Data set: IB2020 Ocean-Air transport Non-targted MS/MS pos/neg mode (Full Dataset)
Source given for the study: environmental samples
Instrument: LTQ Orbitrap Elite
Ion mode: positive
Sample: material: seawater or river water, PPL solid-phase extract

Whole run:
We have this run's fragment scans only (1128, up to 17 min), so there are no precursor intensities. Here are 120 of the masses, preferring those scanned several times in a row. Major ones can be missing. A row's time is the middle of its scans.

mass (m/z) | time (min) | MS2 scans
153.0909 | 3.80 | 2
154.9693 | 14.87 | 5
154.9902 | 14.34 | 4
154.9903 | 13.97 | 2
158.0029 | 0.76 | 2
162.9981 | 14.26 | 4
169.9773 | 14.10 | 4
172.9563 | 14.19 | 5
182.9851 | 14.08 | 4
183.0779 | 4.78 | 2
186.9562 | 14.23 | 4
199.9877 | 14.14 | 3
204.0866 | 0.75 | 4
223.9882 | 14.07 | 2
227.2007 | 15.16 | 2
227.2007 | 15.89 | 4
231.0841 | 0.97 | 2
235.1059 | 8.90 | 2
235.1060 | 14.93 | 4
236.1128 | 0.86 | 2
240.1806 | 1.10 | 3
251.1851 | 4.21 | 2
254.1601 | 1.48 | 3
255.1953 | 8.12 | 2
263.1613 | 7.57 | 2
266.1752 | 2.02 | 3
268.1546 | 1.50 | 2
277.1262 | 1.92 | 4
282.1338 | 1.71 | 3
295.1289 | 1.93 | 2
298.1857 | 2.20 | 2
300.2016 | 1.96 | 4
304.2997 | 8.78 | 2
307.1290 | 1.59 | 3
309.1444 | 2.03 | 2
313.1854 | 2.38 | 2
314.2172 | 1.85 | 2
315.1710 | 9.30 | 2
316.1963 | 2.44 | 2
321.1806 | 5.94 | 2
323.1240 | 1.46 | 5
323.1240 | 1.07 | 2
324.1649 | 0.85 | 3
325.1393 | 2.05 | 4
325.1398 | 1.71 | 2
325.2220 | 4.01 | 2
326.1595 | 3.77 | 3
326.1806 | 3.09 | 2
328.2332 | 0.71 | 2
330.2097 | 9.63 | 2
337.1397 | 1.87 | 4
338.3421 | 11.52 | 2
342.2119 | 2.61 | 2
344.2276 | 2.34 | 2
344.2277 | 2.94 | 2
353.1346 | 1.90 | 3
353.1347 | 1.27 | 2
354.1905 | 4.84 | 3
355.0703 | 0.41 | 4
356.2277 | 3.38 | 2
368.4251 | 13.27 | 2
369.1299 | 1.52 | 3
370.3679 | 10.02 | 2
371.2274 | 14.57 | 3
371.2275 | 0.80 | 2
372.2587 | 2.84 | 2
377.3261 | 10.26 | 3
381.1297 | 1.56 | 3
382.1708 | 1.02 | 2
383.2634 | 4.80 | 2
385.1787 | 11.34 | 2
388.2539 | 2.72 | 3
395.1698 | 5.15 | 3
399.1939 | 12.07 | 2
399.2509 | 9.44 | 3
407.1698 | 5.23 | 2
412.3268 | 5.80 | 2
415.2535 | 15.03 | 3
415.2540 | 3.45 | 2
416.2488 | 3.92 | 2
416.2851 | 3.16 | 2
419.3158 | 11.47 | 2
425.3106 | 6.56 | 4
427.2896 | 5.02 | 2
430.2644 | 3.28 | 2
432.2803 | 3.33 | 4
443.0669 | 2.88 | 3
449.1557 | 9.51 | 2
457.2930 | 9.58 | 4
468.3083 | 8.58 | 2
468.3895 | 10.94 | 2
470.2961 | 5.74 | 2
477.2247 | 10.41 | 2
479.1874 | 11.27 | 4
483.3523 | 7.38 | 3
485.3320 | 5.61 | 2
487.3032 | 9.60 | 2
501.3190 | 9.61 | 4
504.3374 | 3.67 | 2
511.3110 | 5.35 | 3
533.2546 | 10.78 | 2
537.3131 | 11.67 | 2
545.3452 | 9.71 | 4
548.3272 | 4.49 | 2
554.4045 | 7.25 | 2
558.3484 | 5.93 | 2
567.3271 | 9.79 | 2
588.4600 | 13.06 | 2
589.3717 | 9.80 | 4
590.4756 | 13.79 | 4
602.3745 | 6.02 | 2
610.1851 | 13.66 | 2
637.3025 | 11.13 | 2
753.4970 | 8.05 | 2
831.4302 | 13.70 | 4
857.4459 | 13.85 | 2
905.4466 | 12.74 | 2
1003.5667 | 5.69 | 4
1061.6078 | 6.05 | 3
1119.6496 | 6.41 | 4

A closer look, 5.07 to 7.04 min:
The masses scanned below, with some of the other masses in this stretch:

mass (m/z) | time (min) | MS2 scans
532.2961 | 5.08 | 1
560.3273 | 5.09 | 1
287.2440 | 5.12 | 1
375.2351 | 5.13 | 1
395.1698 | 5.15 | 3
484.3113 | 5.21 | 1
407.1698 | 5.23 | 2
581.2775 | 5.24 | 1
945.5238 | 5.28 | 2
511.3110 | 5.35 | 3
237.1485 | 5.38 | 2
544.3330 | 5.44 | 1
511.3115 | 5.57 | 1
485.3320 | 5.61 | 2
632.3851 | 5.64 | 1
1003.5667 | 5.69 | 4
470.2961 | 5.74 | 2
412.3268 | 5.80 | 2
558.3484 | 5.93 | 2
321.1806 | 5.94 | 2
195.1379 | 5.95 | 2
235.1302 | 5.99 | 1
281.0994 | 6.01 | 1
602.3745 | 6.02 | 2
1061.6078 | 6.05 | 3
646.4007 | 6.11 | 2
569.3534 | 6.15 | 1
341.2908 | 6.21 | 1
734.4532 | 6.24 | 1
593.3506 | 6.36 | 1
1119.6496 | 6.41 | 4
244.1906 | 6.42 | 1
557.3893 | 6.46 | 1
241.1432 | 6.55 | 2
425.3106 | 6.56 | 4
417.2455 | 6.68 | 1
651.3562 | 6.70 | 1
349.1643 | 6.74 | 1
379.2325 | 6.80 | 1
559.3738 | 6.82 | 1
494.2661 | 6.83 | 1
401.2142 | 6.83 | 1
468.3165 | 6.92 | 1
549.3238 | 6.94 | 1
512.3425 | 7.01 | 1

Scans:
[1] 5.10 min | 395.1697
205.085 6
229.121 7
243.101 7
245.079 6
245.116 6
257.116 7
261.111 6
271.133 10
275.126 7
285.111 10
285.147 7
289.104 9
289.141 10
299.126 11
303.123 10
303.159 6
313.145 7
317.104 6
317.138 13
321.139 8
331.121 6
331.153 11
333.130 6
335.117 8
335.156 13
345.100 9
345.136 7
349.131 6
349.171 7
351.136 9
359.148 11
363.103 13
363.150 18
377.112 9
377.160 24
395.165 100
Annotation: Precursor loses 2 H2O to 359.148, CH2O2 + H2O to 331.153.

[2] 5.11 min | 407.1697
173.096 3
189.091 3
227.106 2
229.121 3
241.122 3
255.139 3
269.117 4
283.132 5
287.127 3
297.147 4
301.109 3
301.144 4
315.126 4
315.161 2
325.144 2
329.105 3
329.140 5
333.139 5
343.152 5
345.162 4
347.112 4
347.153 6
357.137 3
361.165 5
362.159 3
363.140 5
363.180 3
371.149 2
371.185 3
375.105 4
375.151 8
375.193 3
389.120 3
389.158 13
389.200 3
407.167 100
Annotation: Ion C21H27O8+, likely [M+H]+ of C21H26O8; structure open.

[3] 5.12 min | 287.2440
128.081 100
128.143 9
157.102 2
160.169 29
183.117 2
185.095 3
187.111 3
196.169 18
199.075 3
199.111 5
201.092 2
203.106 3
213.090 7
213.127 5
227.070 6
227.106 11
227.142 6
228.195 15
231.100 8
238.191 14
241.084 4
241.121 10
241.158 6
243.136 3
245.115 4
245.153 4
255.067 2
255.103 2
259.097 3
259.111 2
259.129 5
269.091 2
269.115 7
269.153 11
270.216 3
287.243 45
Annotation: Ion C14H31N4O2+, likely [M+H]+ of C14H30N4O2; structure open. Estimated probability 0.77.
Peaks:
- 287.243 = precursor
- 238.191 = C13H24N3O+
- 228.195 = C13H26NO2+ (loss of CH5N3)
- 196.169 = C12H22NO+ (loss of C2H9N3O)
- 160.169 = C9H22NO+ (loss of C5H9N3O)
- 128.143 = C8H18N+ (loss of C6H13N3O2)
- 128.081 = C5H10N3O+ (loss of C9H21NO)

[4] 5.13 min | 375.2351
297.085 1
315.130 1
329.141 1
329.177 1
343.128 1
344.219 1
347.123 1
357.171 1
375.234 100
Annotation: Ion formula C17H36NaO7+; adduct and structure open. This ion alone may not settle the call.

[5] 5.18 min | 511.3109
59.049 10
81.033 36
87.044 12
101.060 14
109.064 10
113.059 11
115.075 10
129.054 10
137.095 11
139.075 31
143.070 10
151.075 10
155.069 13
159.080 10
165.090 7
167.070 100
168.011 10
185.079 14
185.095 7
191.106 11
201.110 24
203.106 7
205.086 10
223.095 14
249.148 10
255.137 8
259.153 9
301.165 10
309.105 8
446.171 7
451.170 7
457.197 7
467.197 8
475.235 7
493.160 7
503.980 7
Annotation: Tentative composition C24H47O11+. This scan alone may not settle the call. Estimated probability 0.69.
Peaks:
- 259.153 = C13H23O5+
- 255.137 = C17H19O2+
- 249.148 = C15H21O3+
- 223.095 = C12H15O4+
- 205.086 = C12H13O3+
- 203.106 = C13H15O2+
- 191.106 = C12H15O2+
- 185.095 = C13H13O+
- 185.079 = C9H13O4+
- 167.070 = C9H11O3+
- 165.090 = C10H13O2+
- 159.080 = C11H11O+
- 155.069 = C8H11O3+
- 151.075 = C9H11O2+
- 143.070 = C7H11O3+
- 139.075 = C8H11O2+
- 137.095 = C9H13O+
- 129.054 = C6H9O3+
- 115.075 = C6H11O2+
- 113.059 = C6H9O2+
- 109.064 = C7H9O+
- 101.060 = C5H9O2+
- 87.044 = C4H7O2+
- 81.033 = C5H5O+
- 59.049 = C3H7O+

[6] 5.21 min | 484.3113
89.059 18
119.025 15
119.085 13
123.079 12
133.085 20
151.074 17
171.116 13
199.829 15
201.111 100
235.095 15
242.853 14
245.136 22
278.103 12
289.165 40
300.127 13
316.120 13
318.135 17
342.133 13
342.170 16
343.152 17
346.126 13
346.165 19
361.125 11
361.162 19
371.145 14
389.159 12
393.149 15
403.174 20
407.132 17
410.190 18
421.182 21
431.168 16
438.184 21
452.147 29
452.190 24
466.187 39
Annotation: Fragments with one fitting formula: 171.116 C13H15+, 119.085 C9H11+, 89.059 C4H9O2+. Possible markers: 89.059 (polyethylene glycol unit).

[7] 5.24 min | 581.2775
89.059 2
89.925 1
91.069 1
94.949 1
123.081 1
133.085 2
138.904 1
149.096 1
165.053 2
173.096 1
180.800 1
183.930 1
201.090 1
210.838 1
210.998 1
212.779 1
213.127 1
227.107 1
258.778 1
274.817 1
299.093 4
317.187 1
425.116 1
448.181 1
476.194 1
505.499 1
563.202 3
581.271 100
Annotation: Fragments with one fitting formula: 149.096 C10H13O+, 89.059 C4H9O2+. Possible markers: 89.059 (polyethylene glycol unit).

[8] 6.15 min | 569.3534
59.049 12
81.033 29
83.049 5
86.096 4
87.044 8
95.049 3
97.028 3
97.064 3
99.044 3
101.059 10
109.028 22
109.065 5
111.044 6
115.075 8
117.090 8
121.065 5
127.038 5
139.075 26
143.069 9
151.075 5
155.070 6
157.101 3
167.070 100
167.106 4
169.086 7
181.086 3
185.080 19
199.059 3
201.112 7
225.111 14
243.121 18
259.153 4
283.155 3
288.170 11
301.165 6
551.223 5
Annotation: Fragments with one fitting formula: 169.086 C9H13O3+, 155.070 C8H11O3+, 143.069 C7H11O3+, 127.038 C6H7O3+, 121.065 C8H9O+, 117.090 C6H13O2+, 115.075 C6H11O2+, 111.044 C6H7O2+, 109.028 C6H5O2+, 101.059 C5H9O2+, 87.044 C4H7O2+, 81.033 C5H5O+, 59.049 C3H7O+.

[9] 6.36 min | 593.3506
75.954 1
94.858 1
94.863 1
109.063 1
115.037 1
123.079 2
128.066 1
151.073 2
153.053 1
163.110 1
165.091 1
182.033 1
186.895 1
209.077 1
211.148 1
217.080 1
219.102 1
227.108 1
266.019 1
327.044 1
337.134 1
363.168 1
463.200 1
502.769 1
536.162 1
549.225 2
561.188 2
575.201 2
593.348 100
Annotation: Ion formula C27H54NaO12+; adduct and structure open. This ion alone may not settle the call.

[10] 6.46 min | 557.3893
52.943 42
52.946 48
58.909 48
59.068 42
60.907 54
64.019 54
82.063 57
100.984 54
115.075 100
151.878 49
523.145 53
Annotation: Ion formula C27H57O11+; adduct and structure open. This scan alone may not settle the call.

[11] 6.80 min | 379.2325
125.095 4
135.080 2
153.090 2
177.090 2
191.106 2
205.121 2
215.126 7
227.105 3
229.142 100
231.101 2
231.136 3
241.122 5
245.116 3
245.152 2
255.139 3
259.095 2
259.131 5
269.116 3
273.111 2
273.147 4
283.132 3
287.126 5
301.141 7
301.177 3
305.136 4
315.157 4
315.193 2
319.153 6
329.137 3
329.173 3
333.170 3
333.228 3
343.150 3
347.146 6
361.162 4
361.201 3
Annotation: [M+H]+ of C18H34O8; a weak lead is O=C(O)CCCCCCCCC(=O)OCCOCCOCCOCCO or something close to it. This scan alone may not settle the call. Estimated probability 0.52.
Peaks:
- 229.142 = C12H21O4+ (loss of C6H14O4)
- 215.126 = C11H19O4+ (loss of C7H16O4)
Possible structures for C18H34O8 [M+H]+ (probability):
- O=C(O)CCCCCCCCC(=O)OCCOCCOCCOCCO, p=26%
- other, p=74%

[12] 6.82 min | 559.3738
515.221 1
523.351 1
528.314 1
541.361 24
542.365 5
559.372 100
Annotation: Tentative composition C32H51N2O6+. Estimated probability 0.57.
Peaks:
- 559.372 = precursor
- 541.361 = C32H49N2O5+ (loss of H2O)
Possible structures for C32H50N2O6 [M+H]+ (probability):
- CC1CC(C)CC(C)C(O)C(C#N)=CC=CCC(C2CCCC2C(=O)N2CCOCC2)OC(=O)CC(O)C(C)C1, p=12%
- CC1(C)CC(C(CC(=O)O)NC(=O)CON=C2C=C3CCC4C(CCC5(C)C4CCC5(C)O)C3(C)CC2)CCO1, p=4%
- other, p=84%

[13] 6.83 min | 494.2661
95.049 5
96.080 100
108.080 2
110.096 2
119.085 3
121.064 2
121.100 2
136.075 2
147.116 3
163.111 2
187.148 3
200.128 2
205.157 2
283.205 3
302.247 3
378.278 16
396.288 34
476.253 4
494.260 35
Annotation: Precursor loses H3PO4 to 396.288. Fragments with one fitting formula: 96.080 C6H10N+.

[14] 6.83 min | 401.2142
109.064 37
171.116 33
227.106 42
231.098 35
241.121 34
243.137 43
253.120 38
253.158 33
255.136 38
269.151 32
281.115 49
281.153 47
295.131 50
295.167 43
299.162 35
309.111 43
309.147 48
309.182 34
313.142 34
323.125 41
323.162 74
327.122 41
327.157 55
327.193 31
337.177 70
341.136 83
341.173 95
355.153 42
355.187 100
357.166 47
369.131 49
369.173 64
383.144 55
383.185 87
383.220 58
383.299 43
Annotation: Appears at about the same time as scan 11, and together they fit one molecule, C18H34O8, as [M+H]+ there and [M+Na]+ here. Going by this scan only: Likely metal adduct ion. Estimated probability 0.55.

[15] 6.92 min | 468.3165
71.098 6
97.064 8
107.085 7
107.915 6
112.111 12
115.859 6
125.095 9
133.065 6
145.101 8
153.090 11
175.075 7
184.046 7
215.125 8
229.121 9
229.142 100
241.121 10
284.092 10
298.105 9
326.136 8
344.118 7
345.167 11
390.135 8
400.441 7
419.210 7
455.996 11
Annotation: Tentative composition C22H46NO9+. This ion alone may not settle the call. Estimated probability 0.52.
Peaks:
- 241.121 = C16H17O2+
- 229.142 = C12H21O4+
- 229.121 = C15H17O2+
- 175.075 = C11H11O2+
- 153.090 = C9H13O2+
- 145.101 = C11H13+
- 133.065 = C9H9O+
- 125.095 = C8H13O+
- 112.111 = C7H14N+
- 107.085 = C8H11+
- 97.064 = C6H9O+

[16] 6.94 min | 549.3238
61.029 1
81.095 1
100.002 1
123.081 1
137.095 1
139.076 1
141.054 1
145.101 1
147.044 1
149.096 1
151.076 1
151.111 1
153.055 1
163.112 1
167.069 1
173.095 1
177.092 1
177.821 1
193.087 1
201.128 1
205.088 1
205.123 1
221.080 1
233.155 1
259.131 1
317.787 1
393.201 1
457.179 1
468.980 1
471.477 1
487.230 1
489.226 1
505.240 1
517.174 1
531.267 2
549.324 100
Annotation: Ion formula C25H50NaO11+; adduct and structure open. This ion alone may not settle the call.

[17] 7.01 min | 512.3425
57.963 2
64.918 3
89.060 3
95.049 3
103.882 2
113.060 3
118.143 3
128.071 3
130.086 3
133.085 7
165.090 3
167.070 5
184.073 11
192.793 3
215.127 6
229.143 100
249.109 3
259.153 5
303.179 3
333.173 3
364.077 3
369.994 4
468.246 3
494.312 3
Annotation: Tentative composition C24H50NO10+. This ion alone may not settle the call. Estimated probability 0.50.
Peaks:
- 259.153 = C13H23O5+
- 229.143 = C12H21O4+
- 215.127 = C11H19O4+
- 167.070 = C9H11O3+
- 133.085 = C6H13O3+

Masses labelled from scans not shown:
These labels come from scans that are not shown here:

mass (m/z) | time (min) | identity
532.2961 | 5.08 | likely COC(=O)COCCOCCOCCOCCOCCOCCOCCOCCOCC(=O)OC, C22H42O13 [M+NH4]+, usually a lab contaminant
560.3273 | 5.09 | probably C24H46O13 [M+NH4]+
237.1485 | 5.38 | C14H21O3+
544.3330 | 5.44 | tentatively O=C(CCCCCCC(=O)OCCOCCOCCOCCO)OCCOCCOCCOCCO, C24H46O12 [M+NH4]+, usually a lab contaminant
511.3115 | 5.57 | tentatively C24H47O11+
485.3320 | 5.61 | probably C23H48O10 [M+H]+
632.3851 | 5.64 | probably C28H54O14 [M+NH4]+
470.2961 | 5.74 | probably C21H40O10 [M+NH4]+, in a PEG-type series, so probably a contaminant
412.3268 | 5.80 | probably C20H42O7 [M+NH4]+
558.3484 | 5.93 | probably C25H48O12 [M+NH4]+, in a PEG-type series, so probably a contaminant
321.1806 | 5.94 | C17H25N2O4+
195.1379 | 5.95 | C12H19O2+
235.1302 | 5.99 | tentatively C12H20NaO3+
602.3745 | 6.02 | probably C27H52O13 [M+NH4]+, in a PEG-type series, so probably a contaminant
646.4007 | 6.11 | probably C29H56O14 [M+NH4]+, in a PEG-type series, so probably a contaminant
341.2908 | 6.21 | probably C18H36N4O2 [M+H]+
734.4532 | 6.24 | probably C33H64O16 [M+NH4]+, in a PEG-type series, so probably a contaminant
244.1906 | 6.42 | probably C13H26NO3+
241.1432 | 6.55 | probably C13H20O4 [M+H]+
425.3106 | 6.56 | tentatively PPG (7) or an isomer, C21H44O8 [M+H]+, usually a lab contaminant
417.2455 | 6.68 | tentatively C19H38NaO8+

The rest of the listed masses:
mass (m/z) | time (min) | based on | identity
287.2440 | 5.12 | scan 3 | probably C14H30N4O2 [M+H]+
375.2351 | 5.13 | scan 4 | probably C17H36NaO7+
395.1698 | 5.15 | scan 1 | not assigned
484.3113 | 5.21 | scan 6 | not assigned
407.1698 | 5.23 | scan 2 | probably C21H26O8 [M+H]+
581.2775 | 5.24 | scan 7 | not assigned
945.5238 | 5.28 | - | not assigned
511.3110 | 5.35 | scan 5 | tentatively C24H47O11+
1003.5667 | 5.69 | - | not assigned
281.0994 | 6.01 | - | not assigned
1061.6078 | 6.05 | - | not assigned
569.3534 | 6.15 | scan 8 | not assigned
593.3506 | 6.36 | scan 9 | probably C27H54NaO12+
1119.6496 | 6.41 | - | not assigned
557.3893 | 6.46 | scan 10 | probably C27H57O11+
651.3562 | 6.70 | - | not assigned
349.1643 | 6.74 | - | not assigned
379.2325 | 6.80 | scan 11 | tentatively O=C(O)CCCCCCCCC(=O)OCCOCCOCCOCCO or an isomer, C18H34O8 [M+H]+, usually a lab contaminant
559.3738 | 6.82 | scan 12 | tentatively C32H51N2O6+
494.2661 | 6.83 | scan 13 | not assigned
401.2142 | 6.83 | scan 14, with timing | probably [M+Na]+ of the molecule that gives 379.2325 (tentatively O=C(O)CCCCCCCCC(=O)OCCOCCOCCOCCO or an isomer), usually a lab contaminant
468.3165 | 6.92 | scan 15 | tentatively C22H46NO9+
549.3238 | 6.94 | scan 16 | probably C25H50NaO11+
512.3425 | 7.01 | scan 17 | tentatively C24H50NO10+

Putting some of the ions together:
- At 6.80 min, 2 masses probably come from one molecule, tentatively O=C(O)CCCCCCCCC(=O)OCCOCCOCCOCCO or an isomer (C18H34O8), usually a lab contaminant: 379.2325 [M+H]+ and 401.2142 [M+Na]+.